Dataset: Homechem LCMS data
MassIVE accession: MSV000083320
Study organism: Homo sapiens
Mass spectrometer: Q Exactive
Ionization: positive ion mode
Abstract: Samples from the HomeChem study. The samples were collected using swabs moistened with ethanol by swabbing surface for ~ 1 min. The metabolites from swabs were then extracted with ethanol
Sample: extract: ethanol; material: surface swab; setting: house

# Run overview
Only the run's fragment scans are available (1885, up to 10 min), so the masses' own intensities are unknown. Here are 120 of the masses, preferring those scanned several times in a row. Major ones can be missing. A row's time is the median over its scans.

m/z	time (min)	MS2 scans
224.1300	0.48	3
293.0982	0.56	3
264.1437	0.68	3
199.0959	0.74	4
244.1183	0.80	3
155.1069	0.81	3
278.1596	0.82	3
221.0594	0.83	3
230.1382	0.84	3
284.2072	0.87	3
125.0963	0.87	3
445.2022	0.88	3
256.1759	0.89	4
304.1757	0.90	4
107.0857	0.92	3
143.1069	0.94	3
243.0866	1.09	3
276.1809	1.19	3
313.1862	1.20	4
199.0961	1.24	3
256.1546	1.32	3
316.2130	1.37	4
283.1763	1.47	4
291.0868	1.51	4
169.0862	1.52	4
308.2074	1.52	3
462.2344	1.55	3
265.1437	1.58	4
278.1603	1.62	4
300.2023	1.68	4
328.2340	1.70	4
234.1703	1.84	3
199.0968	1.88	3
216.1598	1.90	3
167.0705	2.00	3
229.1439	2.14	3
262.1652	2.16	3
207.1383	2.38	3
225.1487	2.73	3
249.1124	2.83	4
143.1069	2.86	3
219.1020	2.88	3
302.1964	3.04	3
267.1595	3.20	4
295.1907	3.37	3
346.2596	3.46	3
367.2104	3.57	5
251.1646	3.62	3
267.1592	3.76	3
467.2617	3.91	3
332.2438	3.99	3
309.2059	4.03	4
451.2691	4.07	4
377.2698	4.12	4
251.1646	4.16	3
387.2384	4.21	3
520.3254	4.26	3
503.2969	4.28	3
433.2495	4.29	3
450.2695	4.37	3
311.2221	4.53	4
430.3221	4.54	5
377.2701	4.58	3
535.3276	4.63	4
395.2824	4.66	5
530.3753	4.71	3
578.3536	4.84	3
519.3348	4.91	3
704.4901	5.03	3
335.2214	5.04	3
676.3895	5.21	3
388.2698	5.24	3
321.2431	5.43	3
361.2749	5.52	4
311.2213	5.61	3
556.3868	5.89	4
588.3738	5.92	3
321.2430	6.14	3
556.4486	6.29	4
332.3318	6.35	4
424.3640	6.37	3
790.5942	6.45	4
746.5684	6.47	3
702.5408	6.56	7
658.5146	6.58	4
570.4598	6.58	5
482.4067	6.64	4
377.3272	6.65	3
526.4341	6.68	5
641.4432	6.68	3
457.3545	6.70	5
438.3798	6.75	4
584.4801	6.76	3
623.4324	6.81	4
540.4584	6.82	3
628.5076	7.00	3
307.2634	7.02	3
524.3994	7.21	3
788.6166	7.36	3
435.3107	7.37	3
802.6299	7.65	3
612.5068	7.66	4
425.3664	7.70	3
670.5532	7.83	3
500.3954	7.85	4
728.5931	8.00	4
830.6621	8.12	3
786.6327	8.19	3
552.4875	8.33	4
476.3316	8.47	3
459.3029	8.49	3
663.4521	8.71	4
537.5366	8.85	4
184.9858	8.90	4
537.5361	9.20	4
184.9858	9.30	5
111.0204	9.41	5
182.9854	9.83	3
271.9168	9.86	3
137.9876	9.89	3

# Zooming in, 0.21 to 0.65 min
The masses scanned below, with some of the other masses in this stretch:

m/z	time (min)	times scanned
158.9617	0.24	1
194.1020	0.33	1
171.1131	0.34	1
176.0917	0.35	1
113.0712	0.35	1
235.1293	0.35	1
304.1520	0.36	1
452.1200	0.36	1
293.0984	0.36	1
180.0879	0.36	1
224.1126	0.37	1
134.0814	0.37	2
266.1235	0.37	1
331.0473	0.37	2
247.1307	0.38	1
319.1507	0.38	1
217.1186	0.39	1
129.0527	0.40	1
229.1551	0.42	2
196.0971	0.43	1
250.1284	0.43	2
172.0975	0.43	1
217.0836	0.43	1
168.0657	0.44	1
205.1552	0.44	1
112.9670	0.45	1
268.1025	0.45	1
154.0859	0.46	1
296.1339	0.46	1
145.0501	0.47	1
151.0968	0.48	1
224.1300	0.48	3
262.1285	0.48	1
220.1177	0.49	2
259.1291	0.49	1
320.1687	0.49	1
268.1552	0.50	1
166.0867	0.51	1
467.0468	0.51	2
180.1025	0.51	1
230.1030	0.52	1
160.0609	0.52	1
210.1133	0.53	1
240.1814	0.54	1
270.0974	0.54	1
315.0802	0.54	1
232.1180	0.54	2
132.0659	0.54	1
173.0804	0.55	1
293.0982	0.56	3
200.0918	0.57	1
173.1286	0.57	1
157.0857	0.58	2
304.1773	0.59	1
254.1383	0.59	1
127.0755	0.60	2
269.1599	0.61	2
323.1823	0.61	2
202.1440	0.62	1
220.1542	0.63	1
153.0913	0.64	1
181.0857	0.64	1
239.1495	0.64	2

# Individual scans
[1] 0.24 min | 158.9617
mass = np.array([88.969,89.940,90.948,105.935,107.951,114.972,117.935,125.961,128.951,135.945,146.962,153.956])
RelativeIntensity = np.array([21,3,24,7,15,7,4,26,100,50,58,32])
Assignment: Reads as salt cluster ion. (p = 0.80)

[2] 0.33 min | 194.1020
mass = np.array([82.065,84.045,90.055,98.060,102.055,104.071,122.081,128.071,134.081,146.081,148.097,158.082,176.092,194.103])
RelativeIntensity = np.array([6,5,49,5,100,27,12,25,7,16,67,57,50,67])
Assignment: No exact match. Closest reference: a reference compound, O=C(O)C(CO)NCC(O)C(O)CO ([M+H]+ 210.0972), shifted by -15.9949 (-O). So [M+H]+ of C7H15NO5. The scaffold is a hypothesis.
Peaks:
  90.055 C3H8NO2+ (loss of C4H8O3)
  102.055 C4H8NO2+ (loss of C3H8O3)
  104.071 C4H10NO2+ (loss of C3H6O3)
  128.071 C6H10NO2+
  146.081 C6H12NO3+ (loss of CH4O2)
  148.097 C6H14NO3+ (loss of CH2O2)
  158.082 C7H12NO3+ (loss of 2 H2O)
  176.092 C7H14NO4+ (loss of H2O)
  194.103 C7H16NO5+ precursor

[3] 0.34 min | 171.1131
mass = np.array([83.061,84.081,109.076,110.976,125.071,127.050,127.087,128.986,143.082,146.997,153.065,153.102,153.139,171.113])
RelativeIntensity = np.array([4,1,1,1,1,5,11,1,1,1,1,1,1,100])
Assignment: Composition C8H15N2O2+; not identified further. (p = 1.00). Likely class: Azoles.
Structure candidates for C8H15N2O2 [M]+, most likely first:
  2-[3-(2-hydroxyethyl)-2-methylimidazol-3-ium-1-yl]ethanol, Cc1n(CCO)cc[n+]1CCO (0.19)
  2-[3-(2-hydroxyethyl)-5-methylimidazol-3-ium-1-yl]ethanol, Cc1c[n+](CCO)cn1CCO (0.03)
  other (0.78)
Peaks:
  83.061 C4H7N2+ (loss of C4H8O2)
  84.081 C5H10N+ (loss of C3H5NO2)
  109.076 C6H9N2+ (loss of C2H6O2)
  125.071 C6H9N2O+ (loss of C2H6O)
  127.050 C5H7N2O2+ (loss of C3H8)
  127.087 C6H11N2O+ (loss of C2H4O)
  143.082 C6H11N2O2+ (loss of C2H4)
  153.102 C8H13N2O+ (loss of H2O)
  171.113 C8H15N2O2+ precursor

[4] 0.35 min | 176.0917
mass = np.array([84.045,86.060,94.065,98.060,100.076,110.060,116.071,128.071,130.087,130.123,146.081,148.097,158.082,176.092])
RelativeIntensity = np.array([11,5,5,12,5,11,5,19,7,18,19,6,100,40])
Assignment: Comes out with scan 2, and the two masses fit one molecule, C7H15NO5, as [M+H]+ there and [M+H-H2O]+ here. So this ion is probably C7H14NO4+.
Peaks:
  84.045 C4H6NO+ (loss of C3H8O3)
  86.060 C4H8NO+ (loss of C3H6O3)
  94.065 C6H8N+
  98.060 C5H8NO+ (loss of C2H6O3)
  100.076 C5H10NO+ (loss of C2H4O3)
  110.060 C6H8NO+
  116.071 C5H10NO2+ (loss of C2H4O2)
  128.071 C6H10NO2+ (loss of CH4O2)
  130.087 C6H12NO2+ (loss of CH2O2)
  146.081 C6H12NO3+ (loss of CH2O)
  148.097 C6H14NO3+ (loss of CO)
  158.082 C7H12NO3+ (loss of H2O)
  176.092 C7H14NO4+ precursor

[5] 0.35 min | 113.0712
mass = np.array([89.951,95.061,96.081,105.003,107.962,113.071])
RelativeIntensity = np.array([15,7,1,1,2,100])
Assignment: Ion C5H9N2O+, likely [M+H]+ of C5H8N2O; structure open.

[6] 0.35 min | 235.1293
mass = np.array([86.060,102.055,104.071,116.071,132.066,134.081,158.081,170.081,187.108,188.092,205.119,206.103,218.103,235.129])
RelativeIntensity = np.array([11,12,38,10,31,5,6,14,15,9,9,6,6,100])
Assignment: Composition C9H19N2O5+; not identified further. (p = 0.99).
Peaks:
  86.060 C4H8NO+ (loss of C5H11NO4)
  102.055 C4H8NO2+ (loss of C5H11NO3)
  104.071 C4H10NO2+ (loss of C5H9NO3)
  116.071 C5H10NO2+ (loss of C4H9NO3)
  132.066 C5H10NO3+ (loss of C4H9NO2)
  134.081 C5H12NO3+ (loss of C4H7NO2)
  158.081 C7H12NO3+ (loss of C2H7NO2)
  170.081 C8H12NO3+
  187.108 C8H15N2O3+ (loss of CH4O2)
  188.092 C8H14NO4+ (loss of CH5NO)
  205.119 C8H17N2O4+ (loss of CH2O)
  206.103 C8H16NO5+ (loss of CH3N)
  218.103 C9H16NO5+ (loss of NH3)
  235.129 C9H19N2O5+ precursor

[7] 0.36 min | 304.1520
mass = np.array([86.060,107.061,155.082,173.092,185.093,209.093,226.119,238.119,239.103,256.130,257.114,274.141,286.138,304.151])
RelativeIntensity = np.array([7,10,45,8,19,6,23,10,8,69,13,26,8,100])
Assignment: Precursor loses CH2O to 274.141. Fragments with one fitting formula: 173.092 C7H13N2O3+, 155.082 C7H11N2O2+, 107.061 C6H7N2+, 86.060 C4H8NO+. Formula: undetermined. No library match.

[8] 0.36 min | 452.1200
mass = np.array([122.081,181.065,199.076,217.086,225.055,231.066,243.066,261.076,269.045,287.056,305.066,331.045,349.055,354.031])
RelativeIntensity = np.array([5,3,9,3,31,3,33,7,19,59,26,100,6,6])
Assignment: Tentative composition C20H22NO11+. (p = 0.59).
Peaks:
  199.076 C13H11O2+
  225.055 C14H9O3+
  243.066 C14H11O4+
  261.076 C14H13O5+ (loss of C6H9NO6)
  269.045 C15H9O5+ (loss of C5H13NO6)
  287.056 C15H11O6+ (loss of C5H11NO5)
  305.066 C15H13O7+ (loss of C5H9NO4)
  331.045 C16H11O8+ (loss of C4H11NO3)
  349.055 C16H13O9+ (loss of C4H9NO2)

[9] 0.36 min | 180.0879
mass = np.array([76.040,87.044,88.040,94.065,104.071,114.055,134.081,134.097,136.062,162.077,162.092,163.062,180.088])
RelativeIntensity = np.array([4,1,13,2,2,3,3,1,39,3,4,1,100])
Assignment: Tentative composition C7H10N5O+. (p = 0.61).
Structure candidates for C7H9N5O [M+H]+, most likely first:
  2-(6-aminopurin-9-yl)ethanol, Nc1ncnc2c1ncn2CCO (0.29)
  2-(6-imino-7H-purin-1-yl)ethanol, N=c1c2[nH]cnc2ncn1CCO (0.11)
  other (0.60)
Peaks:
  136.062 C5H6N5+ (loss of C2H4O)
  162.077 C7H8N5+ (loss of H2O)
  180.088 C7H10N5O+ precursor

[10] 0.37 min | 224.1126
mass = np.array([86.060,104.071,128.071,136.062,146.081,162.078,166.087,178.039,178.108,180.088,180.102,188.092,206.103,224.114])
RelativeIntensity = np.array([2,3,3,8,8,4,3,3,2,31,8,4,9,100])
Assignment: Tentative composition C8H18NO6+. Another ion of the same compound would help confirm this.

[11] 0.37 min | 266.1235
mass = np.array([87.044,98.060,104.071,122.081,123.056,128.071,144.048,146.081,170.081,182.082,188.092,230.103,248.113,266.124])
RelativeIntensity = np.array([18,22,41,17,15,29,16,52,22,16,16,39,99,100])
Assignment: [M+H-H2O]+ of C10H21NO8; a weak lead is O=CC(NCC(O)C(O)CO)C(O)C(O)C(O)CO or something close to it. This scan alone may not settle the call. (p = 0.57).
Structure candidates for C10H21NO8 [M+H-H2O]+, most likely first:
  O=CC(NCC(O)C(O)CO)C(O)C(O)C(O)CO (0.32)
  other (0.68)
Peaks:
  87.044 C4H7O2+ (loss of C6H13NO5)
  98.060 C5H8NO+ (loss of C5H12O6)
  104.071 C4H10NO2+ (loss of C6H10O5)
  122.081 C4H12NO3+ (loss of C6H8O4)
  128.071 C6H10NO2+ (loss of C4H10O5)
  146.081 C6H12NO3+ (loss of C4H8O4)
  170.081 C8H12NO3+
  182.082 C9H12NO3+
  188.092 C8H14NO4+ (loss of C2H6O3)
  230.103 C10H16NO5+ (loss of 2 H2O)
  248.113 C10H18NO6+ (loss of H2O)
  266.124 C10H20NO7+ precursor

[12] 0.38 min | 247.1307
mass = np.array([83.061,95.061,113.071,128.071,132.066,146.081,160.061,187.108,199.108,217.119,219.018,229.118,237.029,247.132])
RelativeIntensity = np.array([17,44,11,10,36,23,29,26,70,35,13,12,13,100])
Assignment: Precursor loses CH2O to 217.119. Fragments with one fitting formula: 160.061 C6H10NO4+, 146.081 C6H12NO3+, 132.066 C5H10NO3+, 128.071 C6H10NO2+, 113.071 C5H9N2O+, 95.061 C5H7N2+, 83.061 C4H7N2+. Formula: undetermined. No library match.

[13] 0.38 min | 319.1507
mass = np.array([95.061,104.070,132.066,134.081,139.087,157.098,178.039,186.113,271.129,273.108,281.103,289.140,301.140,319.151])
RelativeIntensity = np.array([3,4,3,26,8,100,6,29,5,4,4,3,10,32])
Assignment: Ion C13H23N2O7+, likely [M+H]+ of C13H22N2O7; structure open. (p = 0.84).
Peaks:
  134.081 C5H12NO3+ (loss of C8H11NO4)
  139.087 C7H11N2O+ (loss of C6H12O6)
  157.098 C7H13N2O2+ (loss of C6H10O5)
  186.113 C9H16NO3+ (loss of C4H7NO4)
  271.129 C12H19N2O5+ (loss of CH4O2)
  273.108 C11H17N2O6+ (loss of C2H6O)
  301.140 C13H21N2O6+ (loss of H2O)
  319.151 C13H23N2O7+ precursor

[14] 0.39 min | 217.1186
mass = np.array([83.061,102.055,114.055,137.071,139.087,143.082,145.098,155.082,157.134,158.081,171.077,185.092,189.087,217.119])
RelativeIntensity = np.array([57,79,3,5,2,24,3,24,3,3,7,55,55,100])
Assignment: Composition C9H17N2O4+; not identified further. Another ion of the same compound would help confirm this. (p = 0.97).
Peaks:
  83.061 C4H7N2+ (loss of C5H10O4)
  102.055 C4H8NO2+ (loss of C5H9NO2)
  137.071 C7H9N2O+
  143.082 C6H11N2O2+ (loss of C3H6O2)
  155.082 C7H11N2O2+ (loss of C2H6O2)
  158.081 C7H12NO3+ (loss of C2H5NO)
  171.077 C7H11N2O3+ (loss of C2H6O)
  185.092 C8H13N2O3+ (loss of CH4O)
  189.087 C7H13N2O4+ (loss of C2H4)
  217.119 C9H17N2O4+ precursor

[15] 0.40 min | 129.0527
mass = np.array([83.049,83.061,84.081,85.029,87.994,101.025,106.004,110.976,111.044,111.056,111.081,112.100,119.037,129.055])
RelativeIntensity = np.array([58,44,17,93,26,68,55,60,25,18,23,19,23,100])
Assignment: Fragments with one fitting formula: 85.029 C4H5O2+, 83.061 C4H7N2+. Formula: undetermined. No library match.

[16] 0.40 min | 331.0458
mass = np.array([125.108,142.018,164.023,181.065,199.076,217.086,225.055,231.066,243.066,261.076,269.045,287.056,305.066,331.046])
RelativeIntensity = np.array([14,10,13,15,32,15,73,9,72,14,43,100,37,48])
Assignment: Precursor loses CO2 to 287.056. Fragments with one fitting formula: 125.108 C7H13N2+. Formula: undetermined. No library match.

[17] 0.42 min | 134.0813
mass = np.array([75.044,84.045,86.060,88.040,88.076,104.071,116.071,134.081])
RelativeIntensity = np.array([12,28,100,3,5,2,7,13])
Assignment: Composition C5H12NO3+; not identified further. (p = 1.00).
Peaks:
  75.044 C3H7O2+ (loss of C2H5NO)
  84.045 C4H6NO+
  86.060 C4H8NO+ (loss of CH4O2)
  88.076 C4H10NO+ (loss of CH2O2)
  116.071 C5H10NO2+ (loss of H2O)
  134.081 C5H12NO3+ precursor

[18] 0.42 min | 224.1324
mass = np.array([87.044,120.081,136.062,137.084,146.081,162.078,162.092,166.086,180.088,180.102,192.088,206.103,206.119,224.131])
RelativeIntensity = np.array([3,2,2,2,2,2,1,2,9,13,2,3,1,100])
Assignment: Tentative composition C8H19N2O5+. What was isolated is the M+1 isotope of that ion.

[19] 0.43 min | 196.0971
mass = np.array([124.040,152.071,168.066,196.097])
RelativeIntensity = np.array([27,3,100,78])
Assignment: Ion C10H14NO3+, likely [M]+ of C10H14NO3; structure open. (p = 0.84).
Structure candidates for C10H14NO3 [M]+, most likely first:
  CCOC(=O)c1ccc[n+](CCO)c1 (in silico) (0.17)
  CCOC(=O)c1cc[n+](CCO)cc1 (in silico) (0.04)
  other (0.79)
Peaks:
  124.040 C6H6NO2+ (loss of C4H8O)
  168.066 C8H10NO3+ (loss of C2H4)
  196.097 C10H14NO3+ precursor

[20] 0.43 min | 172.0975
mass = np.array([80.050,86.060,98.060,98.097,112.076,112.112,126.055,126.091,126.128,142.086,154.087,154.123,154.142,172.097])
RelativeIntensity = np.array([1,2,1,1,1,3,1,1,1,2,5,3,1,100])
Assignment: Composition C8H14NO3+; not identified further. (p = 0.96).
Peaks:
  80.050 C5H6N+ (loss of C3H8O3)
  86.060 C4H8NO+ (loss of C4H6O2)
  98.060 C5H8NO+ (loss of C3H6O2)
  98.097 C6H12N+ (loss of C2H2O3)
  112.076 C6H10NO+ (loss of C2H4O2)
  126.055 C6H8NO2+ (loss of C2H6O)
  126.091 C7H12NO+ (loss of CH2O2)
  142.086 C7H12NO2+ (loss of CH2O)
  154.087 C8H12NO2+ (loss of H2O)
  172.097 C8H14NO3+ precursor

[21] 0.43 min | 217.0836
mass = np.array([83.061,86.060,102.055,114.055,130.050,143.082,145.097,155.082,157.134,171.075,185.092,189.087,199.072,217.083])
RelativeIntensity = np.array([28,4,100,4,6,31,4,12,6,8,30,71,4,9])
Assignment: Fragments with one fitting formula: 155.082 C7H11N2O2+, 143.082 C6H11N2O2+, 130.050 C5H8NO3+, 102.055 C4H8NO2+, 83.061 C4H7N2+. Formula: undetermined. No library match.

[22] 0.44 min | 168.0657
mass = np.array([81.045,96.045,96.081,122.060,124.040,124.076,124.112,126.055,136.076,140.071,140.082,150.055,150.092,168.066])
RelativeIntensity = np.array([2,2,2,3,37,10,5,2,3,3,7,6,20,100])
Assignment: Composition C8H10NO3+; not identified further. May be an in-source fragment. (p = 0.99).
Peaks:
  96.045 C5H6NO+ (loss of C3H4O2)
  96.081 C6H10N+ (loss of C2O3)
  122.060 C7H8NO+ (loss of CH2O2)
  124.040 C6H6NO2+ (loss of C2H4O)
  124.076 C7H10NO+ (loss of CO2)
  126.055 C6H8NO2+ (loss of C2H2O)
  140.071 C7H10NO2+ (loss of CO)
  150.055 C8H8NO2+ (loss of H2O)
  168.066 C8H10NO3+ precursor

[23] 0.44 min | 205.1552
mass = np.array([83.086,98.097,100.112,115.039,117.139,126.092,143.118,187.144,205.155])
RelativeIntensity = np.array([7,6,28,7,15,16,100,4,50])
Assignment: Composition C9H21N2O3+; not identified further. (p = 1.00).
Peaks:
  83.086 C6H11+ (loss of C3H10N2O3)
  98.097 C6H12N+ (loss of C3H9NO3)
  100.112 C6H14N+ (loss of C3H7NO3)
  117.139 C6H17N2+ (loss of C3H4O3)
  126.092 C7H12NO+
  143.118 C7H15N2O+ (loss of C2H6O2)
  205.155 C9H21N2O3+ precursor

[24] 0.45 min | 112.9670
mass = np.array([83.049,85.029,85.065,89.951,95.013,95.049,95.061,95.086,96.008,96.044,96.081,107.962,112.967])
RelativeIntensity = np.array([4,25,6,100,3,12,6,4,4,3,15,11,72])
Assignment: Formula: undetermined. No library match.

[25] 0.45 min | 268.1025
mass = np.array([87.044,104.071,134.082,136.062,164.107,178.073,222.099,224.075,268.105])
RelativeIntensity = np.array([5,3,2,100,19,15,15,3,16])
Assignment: Tentative composition C10H14N5O4+. (p = 0.62).
Peaks:
  87.044 C4H7O2+ (loss of C6H7N5O2)
  136.062 C5H6N5+ (loss of C5H8O4)
  178.073 C7H8N5O+ (loss of C3H6O3)
  222.099 C9H12N5O2+ (loss of CH2O2)
  268.105 C10H14N5O4+ precursor

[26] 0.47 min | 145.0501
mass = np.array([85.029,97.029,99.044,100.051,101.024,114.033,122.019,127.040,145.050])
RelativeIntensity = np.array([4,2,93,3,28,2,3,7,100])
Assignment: Composition C6H9O4+; not identified further. (p = 1.00).
Peaks:
  85.029 C4H5O2+ (loss of C2H4O2)
  99.044 C5H7O2+ (loss of CH2O2)
  101.024 C4H5O3+ (loss of C2H4O)
  127.040 C6H7O3+ (loss of H2O)
  145.050 C6H9O4+ precursor

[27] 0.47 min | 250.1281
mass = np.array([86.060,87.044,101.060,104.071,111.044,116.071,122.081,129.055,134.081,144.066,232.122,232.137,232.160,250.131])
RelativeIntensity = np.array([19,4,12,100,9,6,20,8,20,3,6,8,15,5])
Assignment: Tentative composition C10H20NO6+. Another ion of the same compound would help confirm this. (p = 0.84).
Peaks:
  86.060 C4H8NO+ (loss of C6H12O5)
  87.044 C4H7O2+ (loss of C6H13NO4)
  101.060 C5H9O2+ (loss of C5H11NO4)
  104.071 C4H10NO2+ (loss of C6H10O4)
  111.044 C6H7O2+
  116.071 C5H10NO2+ (loss of C5H10O4)
  122.081 C4H12NO3+ (loss of C6H8O3)
  129.055 C6H9O3+ (loss of C4H11NO3)
  134.081 C5H12NO3+ (loss of C5H8O3)
  250.131 C10H20NO6+ precursor

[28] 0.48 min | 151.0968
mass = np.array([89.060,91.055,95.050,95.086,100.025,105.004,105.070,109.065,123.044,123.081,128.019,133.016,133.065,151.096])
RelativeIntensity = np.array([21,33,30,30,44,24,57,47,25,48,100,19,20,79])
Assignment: Fragments with one fitting formula: 89.060 C4H9O2+. Formula: undetermined. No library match.

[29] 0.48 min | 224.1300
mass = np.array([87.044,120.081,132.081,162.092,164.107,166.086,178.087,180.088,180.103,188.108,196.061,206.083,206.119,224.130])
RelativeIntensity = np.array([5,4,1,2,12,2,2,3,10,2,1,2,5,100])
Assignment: Composition C12H18NO3+; not identified further. (p = 0.91).
Peaks:
  87.044 C4H7O2+ (loss of C8H11NO)
  120.081 C8H10N+ (loss of C4H8O3)
  132.081 C9H10N+ (loss of C3H8O3)
  162.092 C10H12NO+ (loss of C2H6O2)
  164.107 C10H14NO+ (loss of C2H4O2)
  166.086 C9H12NO2+ (loss of C3H6O)
  178.087 C10H12NO2+ (loss of C2H6O)
  180.103 C10H14NO2+ (loss of C2H4O)
  206.119 C12H16NO2+ (loss of H2O)
  224.130 C12H18NO3+ precursor

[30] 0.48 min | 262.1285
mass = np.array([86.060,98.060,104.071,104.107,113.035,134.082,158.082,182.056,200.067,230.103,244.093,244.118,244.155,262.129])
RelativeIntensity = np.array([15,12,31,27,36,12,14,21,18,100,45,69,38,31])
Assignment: Tentative composition C11H20NO6+. This scan alone may not settle the call. (p = 0.86).
Structure candidates for C11H21NO7 [M+H-H2O]+, most likely first:
  N-(1-Deoxy-1-fructosyl)valine, CC(C)C(NCC1(O)OC(CO)C(O)C1O)C(=O)O (0.13)
  CC(C)C(NCC(=O)C(O)C(O)C(O)CO)C(=O)O (0.08)
  N-(1-deoxy-fructopyranos-1-yl)-valine betaine, CC(C)C(NCC1(O)OCC(O)C(O)C1O)C(=O)O (0.04)
  other (0.75)
Peaks:
  86.060 C4H8NO+ (loss of C7H12O5)
  98.060 C5H8NO+ (loss of C6H12O5)
  104.071 C4H10NO2+ (loss of C7H10O4)
  104.107 C5H14NO+ (loss of C6H6O5)
  134.082 C5H12NO3+ (loss of C6H8O3)
  158.082 C7H12NO3+ (loss of C4H8O3)
  200.067 C9H12O5+•
  230.103 C10H16NO5+ (loss of CH4O)
  244.118 C11H18NO5+ (loss of H2O)
  262.129 C11H20NO6+ precursor

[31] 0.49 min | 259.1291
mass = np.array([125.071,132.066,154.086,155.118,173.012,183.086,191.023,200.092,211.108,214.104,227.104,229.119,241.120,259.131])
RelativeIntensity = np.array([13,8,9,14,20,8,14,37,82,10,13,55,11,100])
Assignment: Precursor loses H2O to 241.120, CH2O to 229.119, CH4O to 227.104. Tentative formulas, best first: C11H19N2O5+, score 0.87. Top candidate: [M+H]+ of C11H18N2O5. Under C11H19N2O5+: assigned ions: 229.119 C10H17N2O4+, 227.104 C10H15N2O4+, 211.108 C10H15N2O3+, 200.092 C9H14NO4+, 155.118 C8H15N2O+, 154.086 C8H12NO2+, 132.066 C5H10NO3+, 125.071 C6H9N2O+. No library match.

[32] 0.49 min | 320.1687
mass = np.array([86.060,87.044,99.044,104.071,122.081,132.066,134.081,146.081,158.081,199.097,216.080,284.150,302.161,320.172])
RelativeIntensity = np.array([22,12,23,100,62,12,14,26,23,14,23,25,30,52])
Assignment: Fragments with one fitting formula: 146.081 C6H12NO3+, 134.081 C5H12NO3+, 122.081 C4H12NO3+, 104.071 C4H10NO2+, 99.044 C5H7O2+, 87.044 C4H7O2+, 86.060 C4H8NO+. Formula: undetermined. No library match.

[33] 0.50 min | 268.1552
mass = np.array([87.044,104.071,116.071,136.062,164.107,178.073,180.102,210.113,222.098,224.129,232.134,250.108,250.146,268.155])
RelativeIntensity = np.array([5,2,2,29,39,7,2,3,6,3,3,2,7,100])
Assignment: Ion C14H22NO4+, likely [M+H]+ of C14H21NO4; structure open.

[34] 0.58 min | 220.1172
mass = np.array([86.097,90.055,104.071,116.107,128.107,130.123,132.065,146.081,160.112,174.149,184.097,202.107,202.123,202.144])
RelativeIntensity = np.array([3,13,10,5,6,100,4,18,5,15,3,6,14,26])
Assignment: Tentatively pantothenic acid, CC(C)(CO)C(O)C(=O)NCCC(=O)O (C9H17NO5, [M+H]+). (p = 0.65).
Structure candidates for C9H17NO5 [M+H]+, most likely first:
  pantothenic acid, CC(C)(CO)C(O)C(=O)NCCC(=O)O (0.65)
  other (0.35)
Peaks:
  90.055 C3H8NO2+ (loss of C6H10O3)
  104.071 C4H10NO2+ (loss of C5H8O3)
  116.107 C6H14NO+ (loss of C3H4O4)
  128.107 C7H14NO+ (loss of C2H4O4)
  130.123 C7H16NO+ (loss of C2H2O4)
  146.081 C6H12NO3+ (loss of C3H6O2)

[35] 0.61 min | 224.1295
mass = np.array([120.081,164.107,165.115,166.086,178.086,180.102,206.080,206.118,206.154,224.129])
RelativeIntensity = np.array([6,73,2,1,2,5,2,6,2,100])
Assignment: Composition C12H18NO3+; not identified further. (p = 0.91).
Peaks:
  120.081 C8H10N+ (loss of C4H8O3)
  164.107 C10H14NO+ (loss of C2H4O2)
  180.102 C10H14NO2+ (loss of C2H4O)
  206.118 C12H16NO2+ (loss of H2O)
  224.129 C12H18NO3+ precursor

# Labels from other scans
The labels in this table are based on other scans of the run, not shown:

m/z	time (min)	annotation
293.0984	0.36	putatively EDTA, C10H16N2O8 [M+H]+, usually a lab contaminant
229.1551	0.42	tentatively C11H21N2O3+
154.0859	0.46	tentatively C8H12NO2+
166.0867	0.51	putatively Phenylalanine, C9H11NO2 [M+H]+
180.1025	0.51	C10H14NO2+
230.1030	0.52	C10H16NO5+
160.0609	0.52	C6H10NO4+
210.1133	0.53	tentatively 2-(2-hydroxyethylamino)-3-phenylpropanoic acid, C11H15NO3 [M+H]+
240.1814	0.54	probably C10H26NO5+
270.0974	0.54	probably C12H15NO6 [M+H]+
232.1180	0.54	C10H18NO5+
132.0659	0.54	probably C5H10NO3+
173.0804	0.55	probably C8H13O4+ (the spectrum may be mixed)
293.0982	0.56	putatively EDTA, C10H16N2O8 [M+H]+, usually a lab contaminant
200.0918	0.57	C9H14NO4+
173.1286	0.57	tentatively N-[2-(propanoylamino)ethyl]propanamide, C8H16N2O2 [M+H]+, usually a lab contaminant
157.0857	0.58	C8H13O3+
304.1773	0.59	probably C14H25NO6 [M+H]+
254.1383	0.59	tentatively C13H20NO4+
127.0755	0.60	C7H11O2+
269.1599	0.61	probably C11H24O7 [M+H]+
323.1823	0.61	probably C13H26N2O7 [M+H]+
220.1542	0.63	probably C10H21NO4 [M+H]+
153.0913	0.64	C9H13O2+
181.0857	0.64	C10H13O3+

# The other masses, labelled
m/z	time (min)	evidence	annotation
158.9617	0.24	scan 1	probably a salt cluster ion
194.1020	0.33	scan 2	probably C7H15NO5 [M+H]+
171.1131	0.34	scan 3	C8H15N2O2+
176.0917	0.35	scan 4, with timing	probably [M+H-H2O]+ of the molecule that gives 194.1020 (C7H15NO5)
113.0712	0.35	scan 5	probably C5H8N2O [M+H]+
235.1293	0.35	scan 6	C9H19N2O5+
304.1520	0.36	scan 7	unassigned
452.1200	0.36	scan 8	tentatively C20H22NO11+
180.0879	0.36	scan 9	tentatively C7H10N5O+
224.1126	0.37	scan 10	tentatively C8H18NO6+
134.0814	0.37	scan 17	C5H12NO3+
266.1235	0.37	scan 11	tentatively O=CC(NCC(O)C(O)CO)C(O)C(O)C(O)CO or an isomer, C10H21NO8 [M+H-H2O]+
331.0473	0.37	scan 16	unassigned
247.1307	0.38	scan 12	unassigned
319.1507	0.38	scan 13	probably C13H22N2O7 [M+H]+
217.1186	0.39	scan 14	probably C9H17N2O4+
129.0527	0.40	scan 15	unassigned
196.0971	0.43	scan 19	probably C10H14NO3 [M]+
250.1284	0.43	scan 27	tentatively C10H20NO6+
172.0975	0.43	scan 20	C8H14NO3+
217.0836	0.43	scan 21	unassigned
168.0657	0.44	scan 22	C8H10NO3+
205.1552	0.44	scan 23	C9H21N2O3+
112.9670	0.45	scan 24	unassigned
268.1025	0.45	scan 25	tentatively C10H14N5O4+
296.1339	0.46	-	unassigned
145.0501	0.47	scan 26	C6H9O4+
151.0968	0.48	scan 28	unassigned
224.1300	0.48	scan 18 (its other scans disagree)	perhaps an isotope peak of C8H19N2O5+
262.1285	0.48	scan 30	tentatively C11H20NO6+
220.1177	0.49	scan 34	tentatively pantothenic acid, C9H17NO5 [M+H]+
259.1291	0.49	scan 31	unassigned
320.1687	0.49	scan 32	unassigned
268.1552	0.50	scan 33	probably C14H21NO4 [M+H]+
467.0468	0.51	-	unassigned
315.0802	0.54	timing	probably [M+Na]+ of the molecule that gives 293.0982 (putatively EDTA), usually a lab contaminant
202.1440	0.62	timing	probably [M+H-H2O]+ of the molecule that gives 220.1542 (C10H21NO4)
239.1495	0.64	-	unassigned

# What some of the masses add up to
- At 0.33 min, 2 masses probably come from one molecule, C7H15NO5: 194.1020 [M+H]+ and 176.0917 [M+H-H2O]+.
- At 0.56 min, 2 masses probably come from one molecule, putatively EDTA (C10H16N2O8), usually a lab contaminant: 293.0982 [M+H]+ and 315.0802 [M+Na]+.
- At 0.63 min, 2 masses probably come from one molecule, C10H21NO4: 220.1542 [M+H]+ and 202.1440 [M+H-H2O]+.